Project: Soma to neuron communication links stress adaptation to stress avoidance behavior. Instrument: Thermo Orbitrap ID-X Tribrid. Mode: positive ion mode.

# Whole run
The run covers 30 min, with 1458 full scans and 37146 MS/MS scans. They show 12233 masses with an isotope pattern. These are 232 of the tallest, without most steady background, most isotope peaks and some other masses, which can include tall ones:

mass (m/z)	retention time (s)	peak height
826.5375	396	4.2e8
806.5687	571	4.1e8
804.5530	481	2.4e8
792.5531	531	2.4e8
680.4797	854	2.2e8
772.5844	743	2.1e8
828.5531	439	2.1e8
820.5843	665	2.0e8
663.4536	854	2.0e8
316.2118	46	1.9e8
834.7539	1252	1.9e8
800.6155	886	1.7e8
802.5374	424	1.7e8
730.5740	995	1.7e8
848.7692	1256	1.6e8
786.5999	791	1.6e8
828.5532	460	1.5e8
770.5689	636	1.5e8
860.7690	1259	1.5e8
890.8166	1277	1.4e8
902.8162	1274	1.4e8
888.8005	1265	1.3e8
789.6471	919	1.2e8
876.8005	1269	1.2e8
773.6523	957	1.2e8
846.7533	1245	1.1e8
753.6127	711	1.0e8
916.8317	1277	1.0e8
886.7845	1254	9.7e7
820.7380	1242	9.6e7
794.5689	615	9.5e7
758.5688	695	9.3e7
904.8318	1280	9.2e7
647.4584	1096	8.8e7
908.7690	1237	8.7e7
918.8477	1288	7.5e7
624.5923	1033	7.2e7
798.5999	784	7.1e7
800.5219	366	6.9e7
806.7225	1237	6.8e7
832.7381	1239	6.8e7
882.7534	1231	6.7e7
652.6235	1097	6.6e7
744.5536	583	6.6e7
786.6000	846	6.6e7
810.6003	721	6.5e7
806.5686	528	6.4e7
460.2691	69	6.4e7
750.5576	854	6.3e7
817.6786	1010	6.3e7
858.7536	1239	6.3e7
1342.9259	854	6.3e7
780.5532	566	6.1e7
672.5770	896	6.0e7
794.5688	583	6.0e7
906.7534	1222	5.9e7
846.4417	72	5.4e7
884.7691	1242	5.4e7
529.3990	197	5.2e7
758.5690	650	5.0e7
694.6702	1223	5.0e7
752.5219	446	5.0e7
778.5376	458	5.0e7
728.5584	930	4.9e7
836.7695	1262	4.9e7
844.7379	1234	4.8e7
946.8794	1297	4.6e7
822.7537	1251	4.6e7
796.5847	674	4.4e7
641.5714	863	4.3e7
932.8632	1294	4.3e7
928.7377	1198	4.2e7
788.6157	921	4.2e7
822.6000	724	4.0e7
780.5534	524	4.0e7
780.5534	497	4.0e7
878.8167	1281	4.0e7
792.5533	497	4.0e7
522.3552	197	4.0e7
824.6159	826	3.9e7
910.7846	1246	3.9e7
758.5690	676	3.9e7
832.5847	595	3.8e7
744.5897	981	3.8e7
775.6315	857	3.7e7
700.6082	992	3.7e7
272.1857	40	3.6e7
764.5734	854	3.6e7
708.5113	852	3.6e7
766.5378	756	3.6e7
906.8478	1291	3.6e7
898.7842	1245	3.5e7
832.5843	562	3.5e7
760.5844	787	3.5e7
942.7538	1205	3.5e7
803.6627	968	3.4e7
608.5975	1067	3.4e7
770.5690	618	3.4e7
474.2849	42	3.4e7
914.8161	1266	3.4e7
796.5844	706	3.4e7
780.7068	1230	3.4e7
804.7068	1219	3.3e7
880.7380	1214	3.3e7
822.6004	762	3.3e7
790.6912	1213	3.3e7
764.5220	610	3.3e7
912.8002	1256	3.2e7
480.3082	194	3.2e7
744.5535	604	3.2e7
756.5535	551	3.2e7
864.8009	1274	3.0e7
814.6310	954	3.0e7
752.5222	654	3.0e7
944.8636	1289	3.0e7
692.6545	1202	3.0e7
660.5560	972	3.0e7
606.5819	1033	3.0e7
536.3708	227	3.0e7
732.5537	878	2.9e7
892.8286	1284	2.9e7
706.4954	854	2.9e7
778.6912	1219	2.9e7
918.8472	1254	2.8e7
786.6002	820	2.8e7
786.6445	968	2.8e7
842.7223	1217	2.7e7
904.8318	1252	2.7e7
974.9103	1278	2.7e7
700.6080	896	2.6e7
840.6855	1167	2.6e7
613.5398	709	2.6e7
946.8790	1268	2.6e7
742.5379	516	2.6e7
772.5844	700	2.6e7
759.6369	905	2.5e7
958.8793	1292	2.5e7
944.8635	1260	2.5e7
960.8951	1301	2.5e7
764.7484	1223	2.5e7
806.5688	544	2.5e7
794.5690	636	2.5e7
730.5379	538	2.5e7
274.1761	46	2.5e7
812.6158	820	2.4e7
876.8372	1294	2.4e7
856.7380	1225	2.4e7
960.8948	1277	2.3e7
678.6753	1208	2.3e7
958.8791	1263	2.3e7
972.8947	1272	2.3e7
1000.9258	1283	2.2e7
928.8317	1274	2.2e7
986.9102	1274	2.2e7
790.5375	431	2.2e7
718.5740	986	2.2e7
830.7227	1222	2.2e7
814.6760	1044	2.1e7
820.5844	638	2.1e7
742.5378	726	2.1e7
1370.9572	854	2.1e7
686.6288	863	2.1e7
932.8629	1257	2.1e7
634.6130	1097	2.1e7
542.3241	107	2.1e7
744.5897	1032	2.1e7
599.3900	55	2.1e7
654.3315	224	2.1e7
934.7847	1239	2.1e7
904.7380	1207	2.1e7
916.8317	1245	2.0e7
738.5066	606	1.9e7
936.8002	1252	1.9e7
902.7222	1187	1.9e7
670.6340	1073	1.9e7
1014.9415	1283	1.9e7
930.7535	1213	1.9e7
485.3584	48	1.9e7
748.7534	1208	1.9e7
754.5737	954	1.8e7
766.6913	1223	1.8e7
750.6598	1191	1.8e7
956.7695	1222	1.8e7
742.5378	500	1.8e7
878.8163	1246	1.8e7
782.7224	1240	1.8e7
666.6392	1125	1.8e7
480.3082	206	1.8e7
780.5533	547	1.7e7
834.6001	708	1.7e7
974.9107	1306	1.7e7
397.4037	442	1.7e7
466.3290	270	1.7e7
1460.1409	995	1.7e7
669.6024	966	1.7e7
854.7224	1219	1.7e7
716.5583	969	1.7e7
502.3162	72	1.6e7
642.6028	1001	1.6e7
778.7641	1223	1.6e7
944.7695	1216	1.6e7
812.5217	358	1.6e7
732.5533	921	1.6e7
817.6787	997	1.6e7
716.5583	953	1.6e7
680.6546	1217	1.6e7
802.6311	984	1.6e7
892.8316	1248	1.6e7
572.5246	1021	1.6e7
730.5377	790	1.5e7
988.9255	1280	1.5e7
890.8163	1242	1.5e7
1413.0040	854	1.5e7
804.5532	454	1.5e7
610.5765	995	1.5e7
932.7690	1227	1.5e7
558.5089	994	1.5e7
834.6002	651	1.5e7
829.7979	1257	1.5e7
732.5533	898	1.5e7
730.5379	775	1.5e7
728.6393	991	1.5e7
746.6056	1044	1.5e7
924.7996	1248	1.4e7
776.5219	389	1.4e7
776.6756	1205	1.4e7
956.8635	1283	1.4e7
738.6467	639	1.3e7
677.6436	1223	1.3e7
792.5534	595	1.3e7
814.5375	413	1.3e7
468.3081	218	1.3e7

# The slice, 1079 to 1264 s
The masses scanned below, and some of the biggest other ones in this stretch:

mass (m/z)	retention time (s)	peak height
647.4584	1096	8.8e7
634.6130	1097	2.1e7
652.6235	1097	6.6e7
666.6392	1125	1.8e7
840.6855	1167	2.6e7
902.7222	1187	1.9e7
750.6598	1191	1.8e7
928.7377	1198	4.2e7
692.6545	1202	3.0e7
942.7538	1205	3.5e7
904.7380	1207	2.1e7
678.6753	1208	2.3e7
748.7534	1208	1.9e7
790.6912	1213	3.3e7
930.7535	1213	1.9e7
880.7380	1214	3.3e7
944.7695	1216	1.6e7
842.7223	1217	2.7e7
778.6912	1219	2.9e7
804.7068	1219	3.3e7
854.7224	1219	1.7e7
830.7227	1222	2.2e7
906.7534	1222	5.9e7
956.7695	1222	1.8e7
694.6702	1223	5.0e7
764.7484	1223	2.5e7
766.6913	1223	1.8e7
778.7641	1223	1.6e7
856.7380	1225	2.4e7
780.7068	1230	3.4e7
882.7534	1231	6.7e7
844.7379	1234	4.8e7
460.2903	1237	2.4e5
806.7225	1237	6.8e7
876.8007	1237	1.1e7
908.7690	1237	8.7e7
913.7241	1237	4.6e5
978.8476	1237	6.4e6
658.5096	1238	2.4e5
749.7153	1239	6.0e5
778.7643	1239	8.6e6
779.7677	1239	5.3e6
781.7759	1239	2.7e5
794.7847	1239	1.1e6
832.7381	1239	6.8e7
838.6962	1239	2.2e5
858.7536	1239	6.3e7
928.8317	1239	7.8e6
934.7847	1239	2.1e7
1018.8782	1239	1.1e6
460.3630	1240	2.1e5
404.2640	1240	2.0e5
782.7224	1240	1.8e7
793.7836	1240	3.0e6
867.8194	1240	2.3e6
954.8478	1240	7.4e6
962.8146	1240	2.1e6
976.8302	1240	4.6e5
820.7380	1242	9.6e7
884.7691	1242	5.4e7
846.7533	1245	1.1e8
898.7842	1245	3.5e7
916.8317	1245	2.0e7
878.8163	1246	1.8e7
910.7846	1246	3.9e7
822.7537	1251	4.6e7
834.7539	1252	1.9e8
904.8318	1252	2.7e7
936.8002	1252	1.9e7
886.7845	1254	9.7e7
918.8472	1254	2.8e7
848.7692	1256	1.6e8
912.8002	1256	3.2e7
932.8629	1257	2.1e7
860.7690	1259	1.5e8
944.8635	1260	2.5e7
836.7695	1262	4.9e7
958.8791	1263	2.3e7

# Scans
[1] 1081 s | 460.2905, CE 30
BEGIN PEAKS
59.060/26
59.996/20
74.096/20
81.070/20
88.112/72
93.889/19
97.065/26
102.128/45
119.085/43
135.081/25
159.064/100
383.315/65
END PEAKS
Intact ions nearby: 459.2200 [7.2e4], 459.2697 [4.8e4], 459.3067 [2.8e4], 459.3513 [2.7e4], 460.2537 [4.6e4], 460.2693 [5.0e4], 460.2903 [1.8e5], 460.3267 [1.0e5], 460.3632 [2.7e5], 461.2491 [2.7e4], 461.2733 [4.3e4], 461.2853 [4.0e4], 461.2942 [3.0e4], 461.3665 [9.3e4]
Ion formula probably C23H42NO8+. The call may need more than this one scan. The spectrum may be mixed.
Peaks: m/z 81.070 C6H9+; m/z 97.065 C6H9O+; m/z 119.085 C9H11+; m/z 135.081 C9H11O+; m/z 159.064 C7H11O4+

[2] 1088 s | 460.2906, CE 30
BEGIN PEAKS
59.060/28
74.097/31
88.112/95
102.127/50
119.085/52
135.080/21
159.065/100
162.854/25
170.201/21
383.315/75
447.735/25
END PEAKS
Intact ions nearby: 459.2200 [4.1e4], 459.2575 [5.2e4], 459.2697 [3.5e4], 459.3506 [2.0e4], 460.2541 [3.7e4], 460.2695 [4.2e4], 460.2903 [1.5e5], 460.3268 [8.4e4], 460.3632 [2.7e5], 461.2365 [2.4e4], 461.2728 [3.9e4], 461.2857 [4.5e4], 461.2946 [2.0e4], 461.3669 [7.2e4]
Ion formula probably C23H42NO8+. The call may need more than this one scan. The spectrum may be mixed.
Peaks: m/z 119.085 C9H11+; m/z 135.080 C9H11O+; m/z 159.065 C7H11O4+

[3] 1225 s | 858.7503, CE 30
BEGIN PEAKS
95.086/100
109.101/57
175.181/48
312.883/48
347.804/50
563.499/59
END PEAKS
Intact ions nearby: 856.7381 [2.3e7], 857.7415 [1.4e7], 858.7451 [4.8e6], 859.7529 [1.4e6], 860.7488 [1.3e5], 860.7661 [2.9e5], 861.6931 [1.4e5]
Ion formula probably C52H101NNaO6+. Another ion of the same compound would help confirm this.
Peaks: m/z 95.086 C7H11+; m/z 109.101 C8H13+; m/z 563.499 C34H68NaO4+

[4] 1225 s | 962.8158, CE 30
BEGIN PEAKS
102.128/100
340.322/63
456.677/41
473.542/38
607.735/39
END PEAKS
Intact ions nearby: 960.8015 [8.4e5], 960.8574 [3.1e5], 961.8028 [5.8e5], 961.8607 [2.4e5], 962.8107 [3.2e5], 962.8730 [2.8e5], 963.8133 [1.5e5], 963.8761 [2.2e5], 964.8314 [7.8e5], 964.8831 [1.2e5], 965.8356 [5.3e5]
Ion formula probably C62H108NO6+.

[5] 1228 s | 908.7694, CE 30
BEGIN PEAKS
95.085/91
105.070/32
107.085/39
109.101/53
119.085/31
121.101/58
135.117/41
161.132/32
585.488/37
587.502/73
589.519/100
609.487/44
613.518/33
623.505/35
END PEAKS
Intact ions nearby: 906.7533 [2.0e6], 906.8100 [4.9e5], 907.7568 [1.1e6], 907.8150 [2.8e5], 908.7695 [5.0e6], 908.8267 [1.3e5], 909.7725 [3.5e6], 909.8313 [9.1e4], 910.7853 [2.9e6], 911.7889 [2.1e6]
[M+NH4]+ of TG 55:7, C58H98O6 (rule-based lipid annotation).
Peaks: m/z 95.085 C7H11+; m/z 105.070 C8H9+; m/z 107.085 C8H11+; m/z 109.101 C8H13+; m/z 119.085 C9H11+; m/z 121.101 C9H13+; m/z 135.117 C10H15+; m/z 161.132 C12H17+; m/z 585.488 C38H65O4+; m/z 587.502 C38H67O4+; m/z 589.519 C38H69O4+; m/z 609.487 C40H65O4+; m/z 613.518 C40H69O4+

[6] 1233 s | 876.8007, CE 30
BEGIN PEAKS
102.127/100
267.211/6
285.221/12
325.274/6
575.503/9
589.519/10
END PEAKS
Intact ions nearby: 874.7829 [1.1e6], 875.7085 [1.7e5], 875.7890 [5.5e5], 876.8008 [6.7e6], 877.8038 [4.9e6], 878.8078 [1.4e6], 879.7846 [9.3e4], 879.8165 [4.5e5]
Composition C55H106NO6+; not identified further. Class: Glycerolipids.
Peaks: m/z 267.211 C20H27+; m/z 285.221 C20H29O+; m/z 575.503 C37H67O4+; m/z 589.519 C38H69O4+

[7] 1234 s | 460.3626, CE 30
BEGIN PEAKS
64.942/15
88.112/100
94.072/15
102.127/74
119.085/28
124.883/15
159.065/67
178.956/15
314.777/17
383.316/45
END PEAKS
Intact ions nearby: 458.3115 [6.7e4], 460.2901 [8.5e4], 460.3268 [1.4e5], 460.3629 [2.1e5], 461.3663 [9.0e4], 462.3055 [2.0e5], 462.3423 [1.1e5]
Composition C25H50NO6+; not identified further.
Peaks: m/z 119.085 C9H11+; m/z 159.065 C7H11O4+; m/z 383.316 C23H43O4+ loss of C2H7NO2

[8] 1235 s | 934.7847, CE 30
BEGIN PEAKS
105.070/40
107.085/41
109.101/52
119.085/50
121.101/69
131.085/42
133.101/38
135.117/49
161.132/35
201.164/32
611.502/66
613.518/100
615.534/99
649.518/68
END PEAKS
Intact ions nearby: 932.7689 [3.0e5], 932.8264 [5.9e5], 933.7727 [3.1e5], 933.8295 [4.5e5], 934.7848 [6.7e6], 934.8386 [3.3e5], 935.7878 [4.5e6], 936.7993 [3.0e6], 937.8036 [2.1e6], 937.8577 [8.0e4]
[M+NH4]+ of TG 57:8, C60H100O6 (rule-based lipid annotation).
Peaks: m/z 105.070 C8H9+; m/z 107.085 C8H11+; m/z 109.101 C8H13+; m/z 119.085 C9H11+; m/z 121.101 C9H13+; m/z 131.085 C10H11+; m/z 133.101 C10H13+; m/z 135.117 C10H15+; m/z 161.132 C12H17+; m/z 201.164 C15H21+; m/z 611.502 C40H67O4+; m/z 613.518 C40H69O4+; m/z 615.534 C40H71O4+; m/z 649.518 C43H69O4+

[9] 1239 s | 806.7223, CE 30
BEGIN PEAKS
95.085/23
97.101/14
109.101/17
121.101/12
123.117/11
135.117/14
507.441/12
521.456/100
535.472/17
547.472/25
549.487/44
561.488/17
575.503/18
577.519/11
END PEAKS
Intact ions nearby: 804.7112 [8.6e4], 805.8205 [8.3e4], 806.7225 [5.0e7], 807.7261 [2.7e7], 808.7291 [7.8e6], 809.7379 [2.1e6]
Lipid: TG 47:2 (C50H92O6, [M+NH4]+).
Peaks: m/z 95.085 C7H11+; m/z 97.101 C7H13+; m/z 109.101 C8H13+; m/z 121.101 C9H13+; m/z 123.117 C9H15+; m/z 135.117 C10H15+; m/z 507.441 C32H59O4+; m/z 521.456 C33H61O4+; m/z 535.472 C34H63O4+; m/z 547.472 C35H63O4+; m/z 549.487 C35H65O4+; m/z 561.488 C36H65O4+; m/z 575.503 C37H67O4+; m/z 577.519 C37H69O4+

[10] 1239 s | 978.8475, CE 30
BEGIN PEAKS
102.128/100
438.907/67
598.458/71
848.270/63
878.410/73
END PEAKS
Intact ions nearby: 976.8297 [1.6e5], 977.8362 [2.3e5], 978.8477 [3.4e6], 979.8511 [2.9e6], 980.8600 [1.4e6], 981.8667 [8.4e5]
Ion formula probably C63H112NO6+. Much of the strong signal is not assigned to this ion.

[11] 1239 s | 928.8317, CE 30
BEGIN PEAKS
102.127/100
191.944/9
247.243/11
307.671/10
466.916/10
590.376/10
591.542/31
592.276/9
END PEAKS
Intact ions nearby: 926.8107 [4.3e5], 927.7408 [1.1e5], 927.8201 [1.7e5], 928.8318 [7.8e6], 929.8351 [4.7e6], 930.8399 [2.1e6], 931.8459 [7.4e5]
Ion formula probably C59H110NO6+.

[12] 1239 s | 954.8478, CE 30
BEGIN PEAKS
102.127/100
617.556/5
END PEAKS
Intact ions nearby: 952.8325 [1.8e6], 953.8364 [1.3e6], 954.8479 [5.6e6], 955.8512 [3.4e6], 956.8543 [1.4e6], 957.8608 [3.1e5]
Ion formula probably C61H112NO6+. This scan alone may not settle the call.

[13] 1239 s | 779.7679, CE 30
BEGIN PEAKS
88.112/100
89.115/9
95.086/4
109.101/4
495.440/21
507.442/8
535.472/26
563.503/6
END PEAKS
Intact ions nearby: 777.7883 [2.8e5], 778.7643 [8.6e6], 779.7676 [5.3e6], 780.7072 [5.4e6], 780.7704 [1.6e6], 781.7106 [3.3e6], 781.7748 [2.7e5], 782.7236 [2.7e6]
Ion formula probably C50H100NO4+. What was isolated is the M+1 isotope of that ion.

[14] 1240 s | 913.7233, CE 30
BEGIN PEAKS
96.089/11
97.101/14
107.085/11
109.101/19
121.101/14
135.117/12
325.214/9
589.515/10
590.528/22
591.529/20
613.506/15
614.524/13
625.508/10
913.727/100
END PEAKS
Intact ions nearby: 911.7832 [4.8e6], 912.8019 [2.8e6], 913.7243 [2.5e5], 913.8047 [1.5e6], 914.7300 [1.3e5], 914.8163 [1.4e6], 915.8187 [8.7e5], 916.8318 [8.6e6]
Comes out with scan 5, and the two masses fit one molecule, C58H98O6, as [M+NH4]+ there and [M+Na]+ here. The ion is then C58H98NaO6+.
Peaks: m/z 97.101 C7H13+; m/z 107.085 C8H11+; m/z 109.101 C8H13+; m/z 121.101 C9H13+; m/z 135.117 C10H15+; m/z 589.515 C36H70NaO4+; m/z 913.727 C58H98NaO6+ (precursor)

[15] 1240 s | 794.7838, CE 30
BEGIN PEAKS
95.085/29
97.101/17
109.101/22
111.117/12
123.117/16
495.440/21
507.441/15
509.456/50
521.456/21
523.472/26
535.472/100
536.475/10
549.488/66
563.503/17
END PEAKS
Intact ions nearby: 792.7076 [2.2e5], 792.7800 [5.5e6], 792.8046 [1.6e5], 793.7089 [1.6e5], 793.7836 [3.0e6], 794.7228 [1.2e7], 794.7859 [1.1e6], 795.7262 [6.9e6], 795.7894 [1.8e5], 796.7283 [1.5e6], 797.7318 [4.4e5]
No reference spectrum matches. No confident formula. Fragments with one fitting formula: 123.117 C9H15+, 111.117 C8H15+, 109.101 C8H13+, 97.101 C7H13+, 95.085 C7H11+. The spectrum may be mixed.

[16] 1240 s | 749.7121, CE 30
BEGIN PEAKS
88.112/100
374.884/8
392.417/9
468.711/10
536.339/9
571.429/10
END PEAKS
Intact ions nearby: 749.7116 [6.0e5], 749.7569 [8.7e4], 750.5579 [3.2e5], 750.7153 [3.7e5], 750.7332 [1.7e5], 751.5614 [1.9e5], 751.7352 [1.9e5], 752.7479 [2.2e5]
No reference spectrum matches. Formula candidates: C47H93N2O4+, score 0.18. Fragments with one fitting formula: 88.112 C5H14N+.

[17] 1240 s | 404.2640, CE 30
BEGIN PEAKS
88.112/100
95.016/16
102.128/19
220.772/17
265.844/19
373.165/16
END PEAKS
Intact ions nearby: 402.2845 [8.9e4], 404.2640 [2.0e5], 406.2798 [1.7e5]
Ion formula probably C20H38NO7+. This scan alone may not settle the call.
Peaks: m/z 88.112 C5H14N+; m/z 102.128 C6H16N+

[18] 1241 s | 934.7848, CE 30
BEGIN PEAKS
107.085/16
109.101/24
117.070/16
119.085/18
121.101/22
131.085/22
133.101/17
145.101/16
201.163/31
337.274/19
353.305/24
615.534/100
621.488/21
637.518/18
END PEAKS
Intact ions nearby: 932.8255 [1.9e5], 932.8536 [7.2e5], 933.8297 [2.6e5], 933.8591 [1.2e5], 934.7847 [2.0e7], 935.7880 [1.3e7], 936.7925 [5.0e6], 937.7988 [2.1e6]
triacylglycerol; TG 57:8; C60H100O6; [M+NH4]+.
Peaks: m/z 107.085 C8H11+; m/z 109.101 C8H13+; m/z 117.070 C9H9+; m/z 119.085 C9H11+; m/z 121.101 C9H13+; m/z 131.085 C10H11+; m/z 133.101 C10H13+; m/z 145.101 C11H13+; m/z 201.163 C15H21+; m/z 337.274 C21H37O3+; m/z 353.305 C22H41O3+; m/z 615.534 C40H71O4+; m/z 621.488 C41H65O4+; m/z 637.518 C42H69O4+

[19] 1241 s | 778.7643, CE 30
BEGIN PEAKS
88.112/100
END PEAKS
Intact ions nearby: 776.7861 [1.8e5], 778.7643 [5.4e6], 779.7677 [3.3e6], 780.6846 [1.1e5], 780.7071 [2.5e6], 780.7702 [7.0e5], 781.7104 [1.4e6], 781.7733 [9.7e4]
Ion formula probably C50H100NO4+. This scan alone may not settle the call.

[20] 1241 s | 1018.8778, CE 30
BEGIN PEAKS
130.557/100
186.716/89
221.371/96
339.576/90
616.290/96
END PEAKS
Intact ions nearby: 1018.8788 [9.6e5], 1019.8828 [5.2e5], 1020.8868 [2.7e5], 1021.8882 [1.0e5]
Ion formula probably C66H116NO6+. This scan alone may not settle the call. Much of the strong signal is not assigned to this ion.

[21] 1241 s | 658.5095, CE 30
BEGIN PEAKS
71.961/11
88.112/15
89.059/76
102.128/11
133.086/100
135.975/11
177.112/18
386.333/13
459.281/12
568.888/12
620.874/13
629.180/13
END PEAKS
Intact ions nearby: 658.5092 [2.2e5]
Ion formula probably C33H72NO11+. Class: Organooxygen compounds.
Peaks: m/z 89.059 C4H9O2+; m/z 133.086 C6H13O3+; m/z 177.112 C8H17O4+
Candidates for C33H68O11 [M+NH4]+, with the chance of each: C13-Alcohol-10-ethoxylate, CCCCCCCCCCCCCOCCOCCOCCOCCOCCOCCOCCOCCOCCOCCO (0.15); something else (0.85)

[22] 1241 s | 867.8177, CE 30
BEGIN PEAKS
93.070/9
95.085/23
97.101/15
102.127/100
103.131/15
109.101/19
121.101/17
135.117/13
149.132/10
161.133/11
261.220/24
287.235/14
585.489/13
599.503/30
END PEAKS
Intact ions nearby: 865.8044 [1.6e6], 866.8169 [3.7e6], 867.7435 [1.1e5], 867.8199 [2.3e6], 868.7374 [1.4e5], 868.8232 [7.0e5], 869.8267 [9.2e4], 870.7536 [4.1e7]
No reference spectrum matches. No confident formula. Fragments with one fitting formula: 149.132 C11H17+, 135.117 C10H15+, 121.101 C9H13+, 109.101 C8H13+, 102.127 C6H16N+, 97.101 C7H13+, 95.085 C7H11+, 93.070 C7H9+.

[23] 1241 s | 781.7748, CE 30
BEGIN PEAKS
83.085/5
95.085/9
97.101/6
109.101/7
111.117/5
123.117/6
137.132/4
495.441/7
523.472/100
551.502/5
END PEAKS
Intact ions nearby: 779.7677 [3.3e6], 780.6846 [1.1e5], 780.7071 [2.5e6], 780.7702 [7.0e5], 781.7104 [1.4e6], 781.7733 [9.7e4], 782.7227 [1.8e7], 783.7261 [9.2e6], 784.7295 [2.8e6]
Ion formula probably C49H101N2O4+. Another ion of the same compound would help confirm this. Much of the strong signal is not assigned to this ion. The spectrum may be mixed.

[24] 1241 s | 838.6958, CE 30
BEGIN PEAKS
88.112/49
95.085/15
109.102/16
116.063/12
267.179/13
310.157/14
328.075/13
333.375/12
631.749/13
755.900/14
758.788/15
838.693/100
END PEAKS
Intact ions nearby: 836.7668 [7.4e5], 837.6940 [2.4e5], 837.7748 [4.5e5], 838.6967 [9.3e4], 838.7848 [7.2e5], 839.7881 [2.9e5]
Ion formula probably C52H94NaO6+. What was isolated is the M+1 isotope of that ion. The spectrum may be mixed.

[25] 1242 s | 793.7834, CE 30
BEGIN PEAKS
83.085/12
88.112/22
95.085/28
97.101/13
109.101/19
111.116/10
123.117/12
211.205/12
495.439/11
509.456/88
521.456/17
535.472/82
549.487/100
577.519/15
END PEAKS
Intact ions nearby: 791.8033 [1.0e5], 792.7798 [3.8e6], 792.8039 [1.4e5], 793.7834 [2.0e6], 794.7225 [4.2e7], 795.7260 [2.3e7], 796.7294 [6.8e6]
Ion formula probably C51H102NO4+. What was isolated is the M+1 isotope of that ion.

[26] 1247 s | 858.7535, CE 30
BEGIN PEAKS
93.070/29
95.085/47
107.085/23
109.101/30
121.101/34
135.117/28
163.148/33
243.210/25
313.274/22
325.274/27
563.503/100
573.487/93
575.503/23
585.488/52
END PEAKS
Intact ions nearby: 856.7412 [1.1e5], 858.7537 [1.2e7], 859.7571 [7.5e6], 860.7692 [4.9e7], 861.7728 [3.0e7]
C54H100NO6+; most likely C54H96O6 as [M+NH4]+. No structure assigned. Class: Glycerolipids.
Peaks: m/z 93.070 C7H9+; m/z 95.085 C7H11+; m/z 107.085 C8H11+; m/z 109.101 C8H13+; m/z 121.101 C9H13+; m/z 135.117 C10H15+; m/z 163.148 C12H19+; m/z 243.210 C18H27+; m/z 313.274 C19H37O3+; m/z 325.274 C20H37O3+; m/z 563.503 C36H67O4+; m/z 573.487 C37H65O4+; m/z 575.503 C37H67O4+; m/z 585.488 C38H65O4+

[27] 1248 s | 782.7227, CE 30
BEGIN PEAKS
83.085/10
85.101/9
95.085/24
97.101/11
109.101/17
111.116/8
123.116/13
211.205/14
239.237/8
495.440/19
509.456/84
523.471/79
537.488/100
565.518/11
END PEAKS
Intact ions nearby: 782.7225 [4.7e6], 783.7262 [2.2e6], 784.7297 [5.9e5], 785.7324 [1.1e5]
triacylglycerol; TG 45:0; C48H92O6; [M+NH4]+.
Peaks: m/z 83.085 C6H11+; m/z 85.101 C6H13+; m/z 95.085 C7H11+; m/z 97.101 C7H13+; m/z 109.101 C8H13+; m/z 111.116 C8H15+; m/z 123.116 C9H15+; m/z 211.205 C14H27O+; m/z 239.237 C16H31O+; m/z 495.440 C31H59O4+; m/z 509.456 C32H61O4+; m/z 523.471 C33H63O4+; m/z 537.488 C34H65O4+; m/z 565.518 C36H69O4+

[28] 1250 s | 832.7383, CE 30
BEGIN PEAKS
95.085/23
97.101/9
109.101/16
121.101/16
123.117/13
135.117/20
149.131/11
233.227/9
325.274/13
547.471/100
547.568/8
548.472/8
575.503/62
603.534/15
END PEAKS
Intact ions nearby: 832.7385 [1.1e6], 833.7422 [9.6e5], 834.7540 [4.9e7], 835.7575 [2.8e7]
triacylglycerol; TG 49:3; C52H94O6; [M+NH4]+.
Peaks: m/z 95.085 C7H11+; m/z 97.101 C7H13+; m/z 109.101 C8H13+; m/z 121.101 C9H13+; m/z 123.117 C9H15+; m/z 135.117 C10H15+; m/z 149.131 C11H17+; m/z 233.227 C17H29+; m/z 325.274 C20H37O3+; m/z 547.471 C35H63O4+; m/z 575.503 C37H67O4+; m/z 603.534 C39H71O4+

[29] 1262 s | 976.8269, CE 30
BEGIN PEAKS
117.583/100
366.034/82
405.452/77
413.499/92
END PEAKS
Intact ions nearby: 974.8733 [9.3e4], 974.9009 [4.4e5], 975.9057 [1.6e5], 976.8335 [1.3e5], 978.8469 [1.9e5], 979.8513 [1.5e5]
Ion formula probably C61H111NNaO6+. Another ion of the same compound would help confirm this. Much of the strong signal is not assigned to this ion.

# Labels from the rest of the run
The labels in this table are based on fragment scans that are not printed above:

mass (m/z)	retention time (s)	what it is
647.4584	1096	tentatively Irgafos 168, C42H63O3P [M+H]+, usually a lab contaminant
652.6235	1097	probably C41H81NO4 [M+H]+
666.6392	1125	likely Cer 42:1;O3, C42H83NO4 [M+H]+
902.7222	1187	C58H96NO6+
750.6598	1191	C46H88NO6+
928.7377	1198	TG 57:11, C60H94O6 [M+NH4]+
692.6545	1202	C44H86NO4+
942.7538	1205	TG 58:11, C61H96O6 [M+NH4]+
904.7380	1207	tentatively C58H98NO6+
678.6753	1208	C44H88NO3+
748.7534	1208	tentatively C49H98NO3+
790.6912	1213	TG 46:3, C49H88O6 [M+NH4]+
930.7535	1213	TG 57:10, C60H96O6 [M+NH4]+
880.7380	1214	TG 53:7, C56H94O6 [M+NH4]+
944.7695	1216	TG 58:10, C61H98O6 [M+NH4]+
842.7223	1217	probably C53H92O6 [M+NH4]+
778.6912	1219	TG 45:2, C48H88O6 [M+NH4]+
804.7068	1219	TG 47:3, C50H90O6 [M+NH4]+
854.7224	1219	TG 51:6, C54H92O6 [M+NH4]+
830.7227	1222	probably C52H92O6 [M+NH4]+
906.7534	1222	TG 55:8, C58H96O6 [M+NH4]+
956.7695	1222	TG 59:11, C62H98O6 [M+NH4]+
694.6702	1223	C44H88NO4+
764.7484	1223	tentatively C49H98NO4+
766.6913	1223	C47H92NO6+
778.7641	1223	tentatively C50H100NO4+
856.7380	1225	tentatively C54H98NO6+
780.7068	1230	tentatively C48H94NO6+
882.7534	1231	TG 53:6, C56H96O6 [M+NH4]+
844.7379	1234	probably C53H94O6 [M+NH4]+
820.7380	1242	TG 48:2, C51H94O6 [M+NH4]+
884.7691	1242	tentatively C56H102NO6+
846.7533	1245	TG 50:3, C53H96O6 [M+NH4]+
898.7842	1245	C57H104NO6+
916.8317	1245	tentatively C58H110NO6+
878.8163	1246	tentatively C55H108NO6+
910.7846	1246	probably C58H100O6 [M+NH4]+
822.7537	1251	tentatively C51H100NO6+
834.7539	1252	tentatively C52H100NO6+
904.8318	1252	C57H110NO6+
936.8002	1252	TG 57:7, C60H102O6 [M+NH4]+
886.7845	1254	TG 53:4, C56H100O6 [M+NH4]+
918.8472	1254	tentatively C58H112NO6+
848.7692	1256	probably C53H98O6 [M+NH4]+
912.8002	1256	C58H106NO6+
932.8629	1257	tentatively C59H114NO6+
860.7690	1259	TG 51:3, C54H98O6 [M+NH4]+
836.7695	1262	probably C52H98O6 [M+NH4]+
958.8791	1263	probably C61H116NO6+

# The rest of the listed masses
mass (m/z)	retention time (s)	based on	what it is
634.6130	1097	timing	probably [M+H-H2O]+ of the molecule that gives 652.6235 (C41H81NO4)
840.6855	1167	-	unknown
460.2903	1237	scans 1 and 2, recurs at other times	tentatively C23H42NO8+ (the spectrum may be mixed) (perhaps background, or a peak's tail)
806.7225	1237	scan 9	TG 47:2, C50H92O6 [M+NH4]+
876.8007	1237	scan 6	C55H106NO6+
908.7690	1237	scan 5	TG 55:7, C58H98O6 [M+NH4]+
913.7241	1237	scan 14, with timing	probably [M+Na]+ of the molecule that gives 908.7690 (TG 55:7)
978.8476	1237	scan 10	tentatively C63H112NO6+ (the spectrum may be mixed)
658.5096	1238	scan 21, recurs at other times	tentatively C33H72NO11+ (perhaps background, or a peak's tail)
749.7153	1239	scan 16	unknown
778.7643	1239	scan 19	tentatively C50H100NO4+
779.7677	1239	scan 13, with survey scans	probably an isotope peak of 778.7643
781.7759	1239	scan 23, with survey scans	probably an isotope peak of 778.7643, and not the ion that its scan alone suggests
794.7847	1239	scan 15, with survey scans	probably an isotope peak of 792.7798
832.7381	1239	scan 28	TG 49:3, C52H94O6 [M+NH4]+
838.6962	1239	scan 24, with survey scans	probably an isotope peak of 837.6930
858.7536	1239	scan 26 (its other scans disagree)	probably C54H96O6 [M+NH4]+
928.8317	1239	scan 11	tentatively C59H110NO6+
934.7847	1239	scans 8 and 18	TG 57:8, C60H100O6 [M+NH4]+
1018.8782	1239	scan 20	tentatively C66H116NO6+ (the spectrum may be mixed)
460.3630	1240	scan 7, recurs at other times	C25H50NO6+ (perhaps background, or a peak's tail)
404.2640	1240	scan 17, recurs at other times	tentatively C20H38NO7+ (perhaps background, or a peak's tail)
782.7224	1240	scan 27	TG 45:0, C48H92O6 [M+NH4]+
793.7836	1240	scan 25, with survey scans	probably an isotope peak of 792.7798
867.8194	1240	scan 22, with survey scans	probably an isotope peak of 866.8135
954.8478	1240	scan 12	tentatively C61H112NO6+
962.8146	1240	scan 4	tentatively C62H108NO6+
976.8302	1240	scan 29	tentatively C61H111NNaO6+ (the spectrum may be mixed)
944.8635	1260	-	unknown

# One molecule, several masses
- At 1097 s, 2 masses probably come from one molecule, C41H81NO4: 652.6235 [M+H]+ and 634.6130 [M+H-H2O]+.
- At 1237 s, 2 masses probably come from one molecule, TG 55:7 (C58H98O6): 908.7690 [M+NH4]+ and 913.7241 [M+Na]+.